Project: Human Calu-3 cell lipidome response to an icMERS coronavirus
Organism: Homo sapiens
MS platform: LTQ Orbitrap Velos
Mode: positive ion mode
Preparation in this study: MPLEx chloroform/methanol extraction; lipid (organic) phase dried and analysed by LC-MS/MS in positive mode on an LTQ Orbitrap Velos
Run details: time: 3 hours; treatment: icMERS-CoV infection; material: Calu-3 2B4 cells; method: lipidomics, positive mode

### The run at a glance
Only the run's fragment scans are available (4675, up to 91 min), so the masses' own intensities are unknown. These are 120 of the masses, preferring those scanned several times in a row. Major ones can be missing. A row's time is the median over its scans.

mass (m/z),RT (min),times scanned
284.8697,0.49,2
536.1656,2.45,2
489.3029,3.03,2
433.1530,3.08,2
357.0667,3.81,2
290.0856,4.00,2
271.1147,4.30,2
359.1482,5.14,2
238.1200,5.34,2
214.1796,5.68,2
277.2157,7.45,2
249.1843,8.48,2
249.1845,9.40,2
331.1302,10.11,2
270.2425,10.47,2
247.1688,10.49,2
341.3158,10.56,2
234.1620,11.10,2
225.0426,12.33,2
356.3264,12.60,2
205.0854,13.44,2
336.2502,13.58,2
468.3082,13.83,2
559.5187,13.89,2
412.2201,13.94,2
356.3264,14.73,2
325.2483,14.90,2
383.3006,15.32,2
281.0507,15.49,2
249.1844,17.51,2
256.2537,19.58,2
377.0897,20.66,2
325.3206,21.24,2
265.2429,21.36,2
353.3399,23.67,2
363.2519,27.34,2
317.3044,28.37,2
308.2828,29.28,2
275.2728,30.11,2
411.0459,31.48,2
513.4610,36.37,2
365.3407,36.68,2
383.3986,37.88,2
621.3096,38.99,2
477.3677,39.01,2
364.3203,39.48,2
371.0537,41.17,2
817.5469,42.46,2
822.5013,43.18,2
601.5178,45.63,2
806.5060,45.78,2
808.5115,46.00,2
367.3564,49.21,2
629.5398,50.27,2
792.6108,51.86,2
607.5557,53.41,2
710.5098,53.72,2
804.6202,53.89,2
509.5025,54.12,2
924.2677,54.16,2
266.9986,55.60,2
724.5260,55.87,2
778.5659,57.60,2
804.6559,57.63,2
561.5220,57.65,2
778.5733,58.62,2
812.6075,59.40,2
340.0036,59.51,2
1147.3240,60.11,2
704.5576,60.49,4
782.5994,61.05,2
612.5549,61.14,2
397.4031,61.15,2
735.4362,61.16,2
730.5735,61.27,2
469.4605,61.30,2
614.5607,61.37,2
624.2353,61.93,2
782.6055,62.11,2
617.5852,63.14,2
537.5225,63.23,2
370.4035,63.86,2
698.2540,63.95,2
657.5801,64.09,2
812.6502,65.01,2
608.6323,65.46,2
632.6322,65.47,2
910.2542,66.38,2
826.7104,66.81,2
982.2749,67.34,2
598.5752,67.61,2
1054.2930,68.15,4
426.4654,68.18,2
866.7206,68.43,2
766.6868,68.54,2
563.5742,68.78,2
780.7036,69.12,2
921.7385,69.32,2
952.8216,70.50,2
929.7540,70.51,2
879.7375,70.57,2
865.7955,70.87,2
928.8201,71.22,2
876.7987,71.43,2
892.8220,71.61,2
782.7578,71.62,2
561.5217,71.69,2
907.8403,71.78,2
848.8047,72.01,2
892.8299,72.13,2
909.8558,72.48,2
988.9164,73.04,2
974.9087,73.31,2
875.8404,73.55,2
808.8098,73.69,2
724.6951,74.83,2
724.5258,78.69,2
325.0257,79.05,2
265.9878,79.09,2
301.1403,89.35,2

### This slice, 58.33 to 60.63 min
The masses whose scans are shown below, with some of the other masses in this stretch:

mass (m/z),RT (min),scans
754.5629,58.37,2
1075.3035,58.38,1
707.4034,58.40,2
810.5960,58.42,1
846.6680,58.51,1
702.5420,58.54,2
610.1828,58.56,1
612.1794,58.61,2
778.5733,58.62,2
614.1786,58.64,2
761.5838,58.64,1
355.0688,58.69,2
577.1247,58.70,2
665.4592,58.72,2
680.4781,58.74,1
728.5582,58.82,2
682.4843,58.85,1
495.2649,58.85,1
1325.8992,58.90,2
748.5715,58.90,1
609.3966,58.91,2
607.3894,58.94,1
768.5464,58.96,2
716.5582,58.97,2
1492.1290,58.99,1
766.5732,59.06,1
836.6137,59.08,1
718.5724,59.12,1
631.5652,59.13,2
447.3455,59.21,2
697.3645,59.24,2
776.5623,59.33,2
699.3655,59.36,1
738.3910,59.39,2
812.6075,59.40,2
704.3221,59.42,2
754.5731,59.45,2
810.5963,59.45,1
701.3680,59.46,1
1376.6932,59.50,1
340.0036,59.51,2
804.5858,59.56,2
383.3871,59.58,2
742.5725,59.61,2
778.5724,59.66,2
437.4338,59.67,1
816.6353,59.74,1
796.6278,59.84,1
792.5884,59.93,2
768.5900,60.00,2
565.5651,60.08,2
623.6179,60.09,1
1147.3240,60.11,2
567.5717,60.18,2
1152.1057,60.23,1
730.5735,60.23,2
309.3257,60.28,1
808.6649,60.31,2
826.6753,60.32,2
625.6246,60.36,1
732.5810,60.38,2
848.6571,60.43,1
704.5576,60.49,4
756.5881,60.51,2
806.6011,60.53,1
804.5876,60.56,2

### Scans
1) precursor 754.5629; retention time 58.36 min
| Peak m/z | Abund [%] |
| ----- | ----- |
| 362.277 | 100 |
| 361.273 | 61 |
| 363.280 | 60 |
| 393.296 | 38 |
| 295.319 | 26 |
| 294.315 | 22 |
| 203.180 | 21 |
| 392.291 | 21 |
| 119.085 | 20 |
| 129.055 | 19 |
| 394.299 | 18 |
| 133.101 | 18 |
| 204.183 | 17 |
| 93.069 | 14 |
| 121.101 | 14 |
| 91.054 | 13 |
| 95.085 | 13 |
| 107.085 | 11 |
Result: Fragments with one fitting formula: 133.101 C10H13+, 129.055 C6H9O3+, 121.101 C9H13+, 119.085 C9H11+, 107.085 C8H11+, 95.085 C7H11+, 93.069 C7H9+, 91.054 C7H7+.

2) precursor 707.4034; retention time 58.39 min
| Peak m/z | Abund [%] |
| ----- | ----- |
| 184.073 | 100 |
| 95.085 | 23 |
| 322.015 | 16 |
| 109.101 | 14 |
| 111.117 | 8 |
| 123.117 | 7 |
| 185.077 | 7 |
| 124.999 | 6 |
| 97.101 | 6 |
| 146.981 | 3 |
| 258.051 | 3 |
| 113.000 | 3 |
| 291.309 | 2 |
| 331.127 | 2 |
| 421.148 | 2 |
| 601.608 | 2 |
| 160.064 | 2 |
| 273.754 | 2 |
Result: Fragments with one fitting formula: 123.117 C9H15+, 111.117 C8H15+, 109.101 C8H13+, 97.101 C7H13+, 95.085 C7H11+.

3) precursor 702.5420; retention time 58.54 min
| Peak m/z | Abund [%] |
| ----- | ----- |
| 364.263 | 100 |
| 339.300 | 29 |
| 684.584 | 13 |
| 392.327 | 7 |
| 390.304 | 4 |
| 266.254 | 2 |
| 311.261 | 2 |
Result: Ion formula probably C39H77NO7P+.
Annotated peaks: m/z 364.263 C25H34NO+; m/z 392.327 C21H47NO3P+

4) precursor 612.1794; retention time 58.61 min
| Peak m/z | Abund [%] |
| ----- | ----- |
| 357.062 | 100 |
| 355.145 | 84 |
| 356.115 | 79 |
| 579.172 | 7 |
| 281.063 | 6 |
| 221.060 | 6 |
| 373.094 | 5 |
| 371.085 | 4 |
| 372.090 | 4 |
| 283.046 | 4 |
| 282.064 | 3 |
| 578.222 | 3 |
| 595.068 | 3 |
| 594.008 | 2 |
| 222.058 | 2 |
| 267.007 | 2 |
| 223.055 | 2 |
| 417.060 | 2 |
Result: Reads as siloxane background ion. This scan alone may not settle the call.

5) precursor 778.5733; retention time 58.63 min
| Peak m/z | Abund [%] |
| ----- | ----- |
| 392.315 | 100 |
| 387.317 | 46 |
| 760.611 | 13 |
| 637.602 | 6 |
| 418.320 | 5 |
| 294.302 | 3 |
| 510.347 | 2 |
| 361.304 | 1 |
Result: Ion formula probably C45H81NO7P+.
Annotated peaks: m/z 392.315 C24H42NO3+

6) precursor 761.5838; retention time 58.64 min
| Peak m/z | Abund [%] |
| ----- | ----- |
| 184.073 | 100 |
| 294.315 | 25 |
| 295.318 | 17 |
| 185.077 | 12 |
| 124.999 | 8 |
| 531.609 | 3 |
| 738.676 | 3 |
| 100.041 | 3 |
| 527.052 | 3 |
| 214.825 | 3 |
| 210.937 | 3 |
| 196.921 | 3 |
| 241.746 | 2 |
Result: A weak lead: PC 34:1, C42H82NO8P, [M+H]+. What was isolated is the M+1 isotope of that ion.

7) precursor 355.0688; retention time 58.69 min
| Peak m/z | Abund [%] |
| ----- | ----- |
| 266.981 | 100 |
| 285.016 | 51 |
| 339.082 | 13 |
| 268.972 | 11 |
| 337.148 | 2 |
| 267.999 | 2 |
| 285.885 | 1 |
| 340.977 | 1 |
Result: Reads as siloxane background ion. This scan alone may not settle the call.

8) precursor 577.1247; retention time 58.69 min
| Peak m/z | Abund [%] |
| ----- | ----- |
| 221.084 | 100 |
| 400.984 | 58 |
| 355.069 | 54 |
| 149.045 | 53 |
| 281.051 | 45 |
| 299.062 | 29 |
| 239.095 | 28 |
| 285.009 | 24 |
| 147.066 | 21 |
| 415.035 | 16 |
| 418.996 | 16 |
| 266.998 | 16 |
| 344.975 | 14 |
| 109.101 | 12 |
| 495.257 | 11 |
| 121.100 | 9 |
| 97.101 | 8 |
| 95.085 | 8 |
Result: Fragments with one fitting formula: 109.101 C8H13+, 97.101 C7H13+, 95.085 C7H11+.

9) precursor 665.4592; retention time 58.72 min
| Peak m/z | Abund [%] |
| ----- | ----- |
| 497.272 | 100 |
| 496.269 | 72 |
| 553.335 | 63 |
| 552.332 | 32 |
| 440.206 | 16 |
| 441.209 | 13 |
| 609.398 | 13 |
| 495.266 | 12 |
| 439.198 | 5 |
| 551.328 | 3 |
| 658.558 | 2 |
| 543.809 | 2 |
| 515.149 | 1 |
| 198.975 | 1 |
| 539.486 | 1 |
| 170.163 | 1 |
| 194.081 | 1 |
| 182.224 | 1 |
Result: Ion formula probably C42H64O4P+. What was isolated is the M+2 isotope of that ion.

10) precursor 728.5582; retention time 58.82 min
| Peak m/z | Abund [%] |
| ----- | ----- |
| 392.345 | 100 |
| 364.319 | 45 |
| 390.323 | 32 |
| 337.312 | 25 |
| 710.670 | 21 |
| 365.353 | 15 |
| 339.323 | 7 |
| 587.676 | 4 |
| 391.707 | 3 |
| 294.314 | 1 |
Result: The ion is C41H79NO7P+. This scan alone may not settle the call.
Annotated peaks: m/z 364.319 C23H42NO2+

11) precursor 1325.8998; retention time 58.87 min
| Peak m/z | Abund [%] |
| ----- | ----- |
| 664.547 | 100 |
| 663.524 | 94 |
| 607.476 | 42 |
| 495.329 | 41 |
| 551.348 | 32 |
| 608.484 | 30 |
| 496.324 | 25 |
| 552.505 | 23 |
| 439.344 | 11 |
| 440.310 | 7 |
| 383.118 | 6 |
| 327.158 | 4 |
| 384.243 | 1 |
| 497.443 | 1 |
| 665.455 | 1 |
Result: Ion formula probably C84H127O8P2+. This ion alone may not settle the call. Some main peaks are unassigned, so the spectrum may be mixed.

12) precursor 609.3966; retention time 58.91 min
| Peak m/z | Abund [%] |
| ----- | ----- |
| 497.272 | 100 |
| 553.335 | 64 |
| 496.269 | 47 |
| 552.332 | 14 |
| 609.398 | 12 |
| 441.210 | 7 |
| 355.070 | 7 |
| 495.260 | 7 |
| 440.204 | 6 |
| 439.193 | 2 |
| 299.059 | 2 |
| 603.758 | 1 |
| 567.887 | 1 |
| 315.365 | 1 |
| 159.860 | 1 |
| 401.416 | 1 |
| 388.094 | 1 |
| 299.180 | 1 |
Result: Ion formula probably C38H56O4P+. What was isolated is the M+2 isotope of that ion.

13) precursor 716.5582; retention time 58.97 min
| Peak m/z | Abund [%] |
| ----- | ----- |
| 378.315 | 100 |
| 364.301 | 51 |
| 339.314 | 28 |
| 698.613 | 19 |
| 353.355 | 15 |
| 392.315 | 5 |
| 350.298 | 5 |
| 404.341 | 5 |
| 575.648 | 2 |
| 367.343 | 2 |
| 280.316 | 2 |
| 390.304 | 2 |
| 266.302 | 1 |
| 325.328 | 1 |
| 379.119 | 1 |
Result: C40H79NO7P+; most likely C40H78NO7P as [M+H]+. No structure assigned. This scan alone may not settle the call.
Annotated peaks: m/z 364.301 C26H38N+; m/z 378.315 C27H40N+; m/z 392.315 C24H42NO3+

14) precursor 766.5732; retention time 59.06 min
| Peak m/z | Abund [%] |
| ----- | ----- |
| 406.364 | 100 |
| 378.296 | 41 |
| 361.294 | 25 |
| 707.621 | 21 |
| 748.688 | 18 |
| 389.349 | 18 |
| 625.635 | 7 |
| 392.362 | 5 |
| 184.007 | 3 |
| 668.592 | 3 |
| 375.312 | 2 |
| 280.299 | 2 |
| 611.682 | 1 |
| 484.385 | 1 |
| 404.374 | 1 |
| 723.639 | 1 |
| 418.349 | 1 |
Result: Ion formula probably C44H81NO7P+. This scan alone may not settle the call.

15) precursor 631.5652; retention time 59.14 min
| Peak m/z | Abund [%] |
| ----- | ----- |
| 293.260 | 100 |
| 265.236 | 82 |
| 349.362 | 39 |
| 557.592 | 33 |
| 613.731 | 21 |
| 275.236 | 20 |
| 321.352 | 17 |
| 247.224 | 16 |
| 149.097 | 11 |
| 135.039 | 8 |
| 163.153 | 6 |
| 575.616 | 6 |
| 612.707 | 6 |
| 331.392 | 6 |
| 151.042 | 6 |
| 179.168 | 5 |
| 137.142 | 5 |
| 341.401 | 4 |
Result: Ion formula probably C41H75O4+. This scan alone may not settle the call. Some main peaks are unassigned, so the spectrum may be mixed.

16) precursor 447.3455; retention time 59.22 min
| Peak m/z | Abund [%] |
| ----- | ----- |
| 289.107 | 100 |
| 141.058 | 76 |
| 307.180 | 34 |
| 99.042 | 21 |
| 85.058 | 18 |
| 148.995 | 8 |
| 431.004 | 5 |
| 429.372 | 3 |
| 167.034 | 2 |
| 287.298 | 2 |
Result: Ion formula probably C28H47O4+. This scan alone may not settle the call. Some main peaks are unassigned, so the spectrum may be mixed.

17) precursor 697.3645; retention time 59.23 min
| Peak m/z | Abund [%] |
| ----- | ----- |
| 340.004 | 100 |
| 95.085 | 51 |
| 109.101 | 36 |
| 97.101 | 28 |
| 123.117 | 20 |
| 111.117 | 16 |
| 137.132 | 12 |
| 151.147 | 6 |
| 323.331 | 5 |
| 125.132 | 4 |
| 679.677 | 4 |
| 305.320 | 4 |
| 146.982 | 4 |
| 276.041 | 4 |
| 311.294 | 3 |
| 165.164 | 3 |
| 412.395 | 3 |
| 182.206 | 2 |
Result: Fragments with one fitting formula: 151.147 C11H19+, 137.132 C10H17+, 123.117 C9H15+, 111.117 C8H15+, 109.101 C8H13+, 97.101 C7H13+, 95.085 C7H11+.

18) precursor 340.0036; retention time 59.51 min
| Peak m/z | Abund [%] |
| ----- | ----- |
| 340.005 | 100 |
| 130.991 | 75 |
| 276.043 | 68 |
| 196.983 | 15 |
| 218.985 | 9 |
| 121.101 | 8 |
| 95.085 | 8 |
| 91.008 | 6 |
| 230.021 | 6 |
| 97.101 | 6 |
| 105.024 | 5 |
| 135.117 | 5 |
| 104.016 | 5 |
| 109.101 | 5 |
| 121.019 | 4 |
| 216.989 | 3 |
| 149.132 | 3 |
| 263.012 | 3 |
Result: Fragments with one fitting formula: 135.117 C10H15+, 121.101 C9H13+, 109.101 C8H13+, 97.101 C7H13+, 95.085 C7H11+.

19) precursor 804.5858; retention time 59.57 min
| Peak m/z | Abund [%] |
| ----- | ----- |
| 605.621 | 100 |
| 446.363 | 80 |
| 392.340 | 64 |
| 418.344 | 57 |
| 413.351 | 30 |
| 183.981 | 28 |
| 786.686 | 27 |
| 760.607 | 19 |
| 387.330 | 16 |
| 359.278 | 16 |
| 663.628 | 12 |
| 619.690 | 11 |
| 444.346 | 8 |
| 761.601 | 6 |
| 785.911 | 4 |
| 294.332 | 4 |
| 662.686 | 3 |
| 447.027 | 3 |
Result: The ion is C47H83NO7P+. Likely class: Glycerophospholipids. This scan alone may not settle the call.
Annotated peaks: m/z 418.344 C23H49NO3P+; m/z 444.346 C28H46NO3+; m/z 446.363 C28H48NO3+

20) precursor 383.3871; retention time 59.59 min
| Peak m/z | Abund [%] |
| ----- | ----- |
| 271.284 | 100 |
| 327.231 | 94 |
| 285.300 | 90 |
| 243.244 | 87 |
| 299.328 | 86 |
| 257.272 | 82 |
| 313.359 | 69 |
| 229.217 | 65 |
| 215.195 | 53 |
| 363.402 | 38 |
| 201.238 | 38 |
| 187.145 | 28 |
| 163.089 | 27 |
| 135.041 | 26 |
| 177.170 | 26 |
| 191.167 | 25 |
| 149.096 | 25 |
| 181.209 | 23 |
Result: Ion formula probably C25H51O2+. This scan alone may not settle the call. Some main peaks are unassigned, so the spectrum may be mixed.

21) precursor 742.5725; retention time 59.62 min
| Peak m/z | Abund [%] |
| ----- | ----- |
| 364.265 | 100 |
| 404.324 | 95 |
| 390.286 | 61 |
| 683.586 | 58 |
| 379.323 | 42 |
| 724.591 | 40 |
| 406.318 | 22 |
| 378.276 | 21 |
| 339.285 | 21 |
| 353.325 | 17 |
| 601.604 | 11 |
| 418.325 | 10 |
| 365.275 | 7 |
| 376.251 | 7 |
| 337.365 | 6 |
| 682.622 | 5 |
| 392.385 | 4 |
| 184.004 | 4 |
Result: Ion formula probably C42H81NO7P+. This scan alone may not settle the call.

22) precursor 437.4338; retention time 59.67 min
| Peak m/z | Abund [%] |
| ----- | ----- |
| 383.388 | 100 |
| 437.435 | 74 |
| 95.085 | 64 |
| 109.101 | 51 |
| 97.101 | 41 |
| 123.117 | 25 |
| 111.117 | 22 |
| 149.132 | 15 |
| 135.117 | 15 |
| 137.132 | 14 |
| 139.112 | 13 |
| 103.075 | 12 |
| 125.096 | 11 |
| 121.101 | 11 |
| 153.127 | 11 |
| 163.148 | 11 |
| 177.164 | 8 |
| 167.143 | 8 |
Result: Formula candidates: C29H57O2+, score 0.89. Under C29H57O2+: fragments: 383.388 C25H51O2+, 177.164 C13H21+, 167.143 C11H19O+, 163.148 C12H19+, 153.127 C10H17O+, 149.132 C11H17+, 139.112 C9H15O+, 137.132 C10H17+, 135.117 C10H15+, 125.096 C8H13O+, 123.117 C9H15+, 121.101 C9H13+, 111.117 C8H15+, 109.101 C8H13+, 103.075 C5H11O2+, 97.101 C7H13+, 95.085 C7H11+.

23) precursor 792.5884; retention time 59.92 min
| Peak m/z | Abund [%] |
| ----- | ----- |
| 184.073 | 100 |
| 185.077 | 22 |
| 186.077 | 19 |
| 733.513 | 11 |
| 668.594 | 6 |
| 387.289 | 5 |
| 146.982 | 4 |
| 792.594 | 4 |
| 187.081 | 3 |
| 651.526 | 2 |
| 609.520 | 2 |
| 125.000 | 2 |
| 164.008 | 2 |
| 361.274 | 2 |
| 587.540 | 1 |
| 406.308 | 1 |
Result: C46H83NO7P+; most likely C46H82NO7P as [M+H]+. No structure assigned. Likely class: Glycerophospholipids. This scan alone may not settle the call.
Annotated peaks: m/z 184.073 C5H15NO4P+; m/z 387.289 C25H39O3+; m/z 733.513 C43H74O7P+ (C3H9N lost); m/z 792.594 precursor

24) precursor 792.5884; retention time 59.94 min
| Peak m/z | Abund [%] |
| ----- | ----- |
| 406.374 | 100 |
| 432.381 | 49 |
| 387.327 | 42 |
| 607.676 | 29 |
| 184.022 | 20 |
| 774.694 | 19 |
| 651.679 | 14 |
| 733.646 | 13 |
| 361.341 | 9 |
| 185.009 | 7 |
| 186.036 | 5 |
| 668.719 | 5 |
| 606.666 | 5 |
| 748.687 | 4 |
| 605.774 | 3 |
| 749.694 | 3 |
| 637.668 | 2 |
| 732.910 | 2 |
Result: Ion formula probably C46H83NO7P+.

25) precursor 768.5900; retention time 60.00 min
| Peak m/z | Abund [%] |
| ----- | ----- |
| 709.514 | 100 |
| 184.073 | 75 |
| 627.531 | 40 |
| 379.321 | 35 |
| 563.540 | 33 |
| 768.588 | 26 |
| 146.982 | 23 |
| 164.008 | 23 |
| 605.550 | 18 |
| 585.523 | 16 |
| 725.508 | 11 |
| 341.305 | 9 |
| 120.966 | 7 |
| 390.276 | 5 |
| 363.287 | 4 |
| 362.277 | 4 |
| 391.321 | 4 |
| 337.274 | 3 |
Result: A weak lead: PC 36:2, C44H84NO8P, [M+H-H2O]+. This scan alone may not settle the call.
Annotated peaks: m/z 184.073 C5H15NO4P+; m/z 341.305 C21H41O3+; m/z 379.321 C24H43O3+; m/z 390.276 C20H41NO4P+; m/z 563.540 C37H71O3+; m/z 585.523 C39H69O3+; m/z 605.550 C39H73O4+; m/z 709.514 C41H74O7P+ (C3H9N lost); m/z 768.588 precursor

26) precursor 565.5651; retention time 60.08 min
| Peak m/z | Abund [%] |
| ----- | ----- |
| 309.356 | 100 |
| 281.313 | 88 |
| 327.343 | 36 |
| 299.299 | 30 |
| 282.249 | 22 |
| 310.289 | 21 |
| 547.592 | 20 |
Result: The ion is C36H73N2O2+. This scan alone may not settle the call. Some main peaks are unassigned, so the spectrum may be mixed.

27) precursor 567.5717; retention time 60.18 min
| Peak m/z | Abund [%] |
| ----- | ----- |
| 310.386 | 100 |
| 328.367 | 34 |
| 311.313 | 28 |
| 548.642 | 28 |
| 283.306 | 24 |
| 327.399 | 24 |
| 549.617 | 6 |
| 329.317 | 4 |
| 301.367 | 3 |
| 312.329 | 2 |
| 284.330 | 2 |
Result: Ion formula probably C36H73N2O2+. What was isolated is the M+2 isotope of that ion.

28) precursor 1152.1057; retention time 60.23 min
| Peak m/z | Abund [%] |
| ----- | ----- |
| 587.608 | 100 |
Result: The ion is C72H144N4NaO4+. This ion alone may not settle the call. Some main peaks are unassigned, so the spectrum may be mixed.

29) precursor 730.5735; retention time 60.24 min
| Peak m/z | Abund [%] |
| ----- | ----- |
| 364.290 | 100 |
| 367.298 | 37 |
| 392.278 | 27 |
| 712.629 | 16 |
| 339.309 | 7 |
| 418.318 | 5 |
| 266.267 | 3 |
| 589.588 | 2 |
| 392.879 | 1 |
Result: Ion formula probably C41H81NO7P+. This scan alone may not settle the call.

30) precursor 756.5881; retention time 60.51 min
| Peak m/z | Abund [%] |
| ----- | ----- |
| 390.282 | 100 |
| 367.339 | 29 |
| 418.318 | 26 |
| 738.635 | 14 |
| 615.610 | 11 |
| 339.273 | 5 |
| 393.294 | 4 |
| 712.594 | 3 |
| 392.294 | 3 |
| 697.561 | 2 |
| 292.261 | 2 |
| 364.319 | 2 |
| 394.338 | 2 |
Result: The ion is C43H83NO7P+. This scan alone may not settle the call.

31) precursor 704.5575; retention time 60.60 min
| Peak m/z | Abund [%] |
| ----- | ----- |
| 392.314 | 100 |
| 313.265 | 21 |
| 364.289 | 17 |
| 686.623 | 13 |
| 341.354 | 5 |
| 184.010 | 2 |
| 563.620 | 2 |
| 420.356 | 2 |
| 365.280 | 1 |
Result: The ion is C39H79NO7P+. This scan alone may not settle the call.

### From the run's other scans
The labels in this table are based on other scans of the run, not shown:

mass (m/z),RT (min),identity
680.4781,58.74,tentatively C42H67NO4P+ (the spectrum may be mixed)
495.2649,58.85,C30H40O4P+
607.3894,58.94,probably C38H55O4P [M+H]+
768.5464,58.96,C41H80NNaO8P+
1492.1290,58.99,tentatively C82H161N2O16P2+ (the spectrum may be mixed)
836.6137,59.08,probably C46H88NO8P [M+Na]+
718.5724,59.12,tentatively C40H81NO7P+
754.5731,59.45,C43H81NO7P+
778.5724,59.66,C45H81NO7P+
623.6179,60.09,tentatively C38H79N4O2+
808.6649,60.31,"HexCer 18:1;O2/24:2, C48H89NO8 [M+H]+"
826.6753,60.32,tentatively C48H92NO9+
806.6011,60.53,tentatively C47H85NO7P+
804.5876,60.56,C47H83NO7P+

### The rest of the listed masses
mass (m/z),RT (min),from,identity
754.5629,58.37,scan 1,unknown
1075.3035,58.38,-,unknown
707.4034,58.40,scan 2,unknown
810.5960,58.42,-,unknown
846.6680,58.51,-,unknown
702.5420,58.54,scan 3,tentatively C39H77NO7P+
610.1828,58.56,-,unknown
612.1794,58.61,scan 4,probably a siloxane background ion
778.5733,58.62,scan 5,tentatively C45H81NO7P+
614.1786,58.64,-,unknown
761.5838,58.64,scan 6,perhaps an isotope peak of C42H83NO8P+
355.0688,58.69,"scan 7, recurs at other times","probably a siloxane background ion (perhaps background, or a peak's tail)"
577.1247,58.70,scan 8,unknown
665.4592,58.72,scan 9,perhaps an isotope peak of C42H64O4P+
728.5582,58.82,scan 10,probably C41H79NO7P+
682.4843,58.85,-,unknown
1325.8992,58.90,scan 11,tentatively C84H127O8P2+ (the spectrum may be mixed)
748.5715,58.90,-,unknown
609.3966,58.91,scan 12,perhaps an isotope peak of C38H56O4P+
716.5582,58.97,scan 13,probably C40H78NO7P [M+H]+
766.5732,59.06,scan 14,tentatively C44H81NO7P+
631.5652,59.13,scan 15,tentatively C41H75O4+ (the spectrum may be mixed)
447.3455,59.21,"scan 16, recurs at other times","tentatively C28H47O4+ (the spectrum may be mixed) (perhaps background, or a peak's tail)"
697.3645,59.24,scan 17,unknown
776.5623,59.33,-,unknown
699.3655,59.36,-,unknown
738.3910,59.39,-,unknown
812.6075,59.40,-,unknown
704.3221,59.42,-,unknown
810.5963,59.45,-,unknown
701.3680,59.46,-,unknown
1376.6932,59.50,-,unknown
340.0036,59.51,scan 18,unknown
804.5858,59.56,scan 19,probably C47H83NO7P+
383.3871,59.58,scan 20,tentatively C25H51O2+ (the spectrum may be mixed)
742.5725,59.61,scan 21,tentatively C42H81NO7P+
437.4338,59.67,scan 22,unknown
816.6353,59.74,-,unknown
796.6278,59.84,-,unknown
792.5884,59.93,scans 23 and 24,probably C46H82NO7P [M+H]+
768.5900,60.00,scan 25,"tentatively PC 36:2, C44H84NO8P [M+H-H2O]+"
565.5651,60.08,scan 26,probably C36H73N2O2+ (the spectrum may be mixed)
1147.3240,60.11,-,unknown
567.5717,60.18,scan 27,perhaps an isotope peak of C36H73N2O2+
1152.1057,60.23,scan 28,probably C72H144N4NaO4+ (the spectrum may be mixed)
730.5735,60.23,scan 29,tentatively C41H81NO7P+
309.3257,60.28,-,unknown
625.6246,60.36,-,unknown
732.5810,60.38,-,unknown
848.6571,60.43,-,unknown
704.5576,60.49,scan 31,probably C39H79NO7P+
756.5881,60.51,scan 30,probably C43H83NO7P+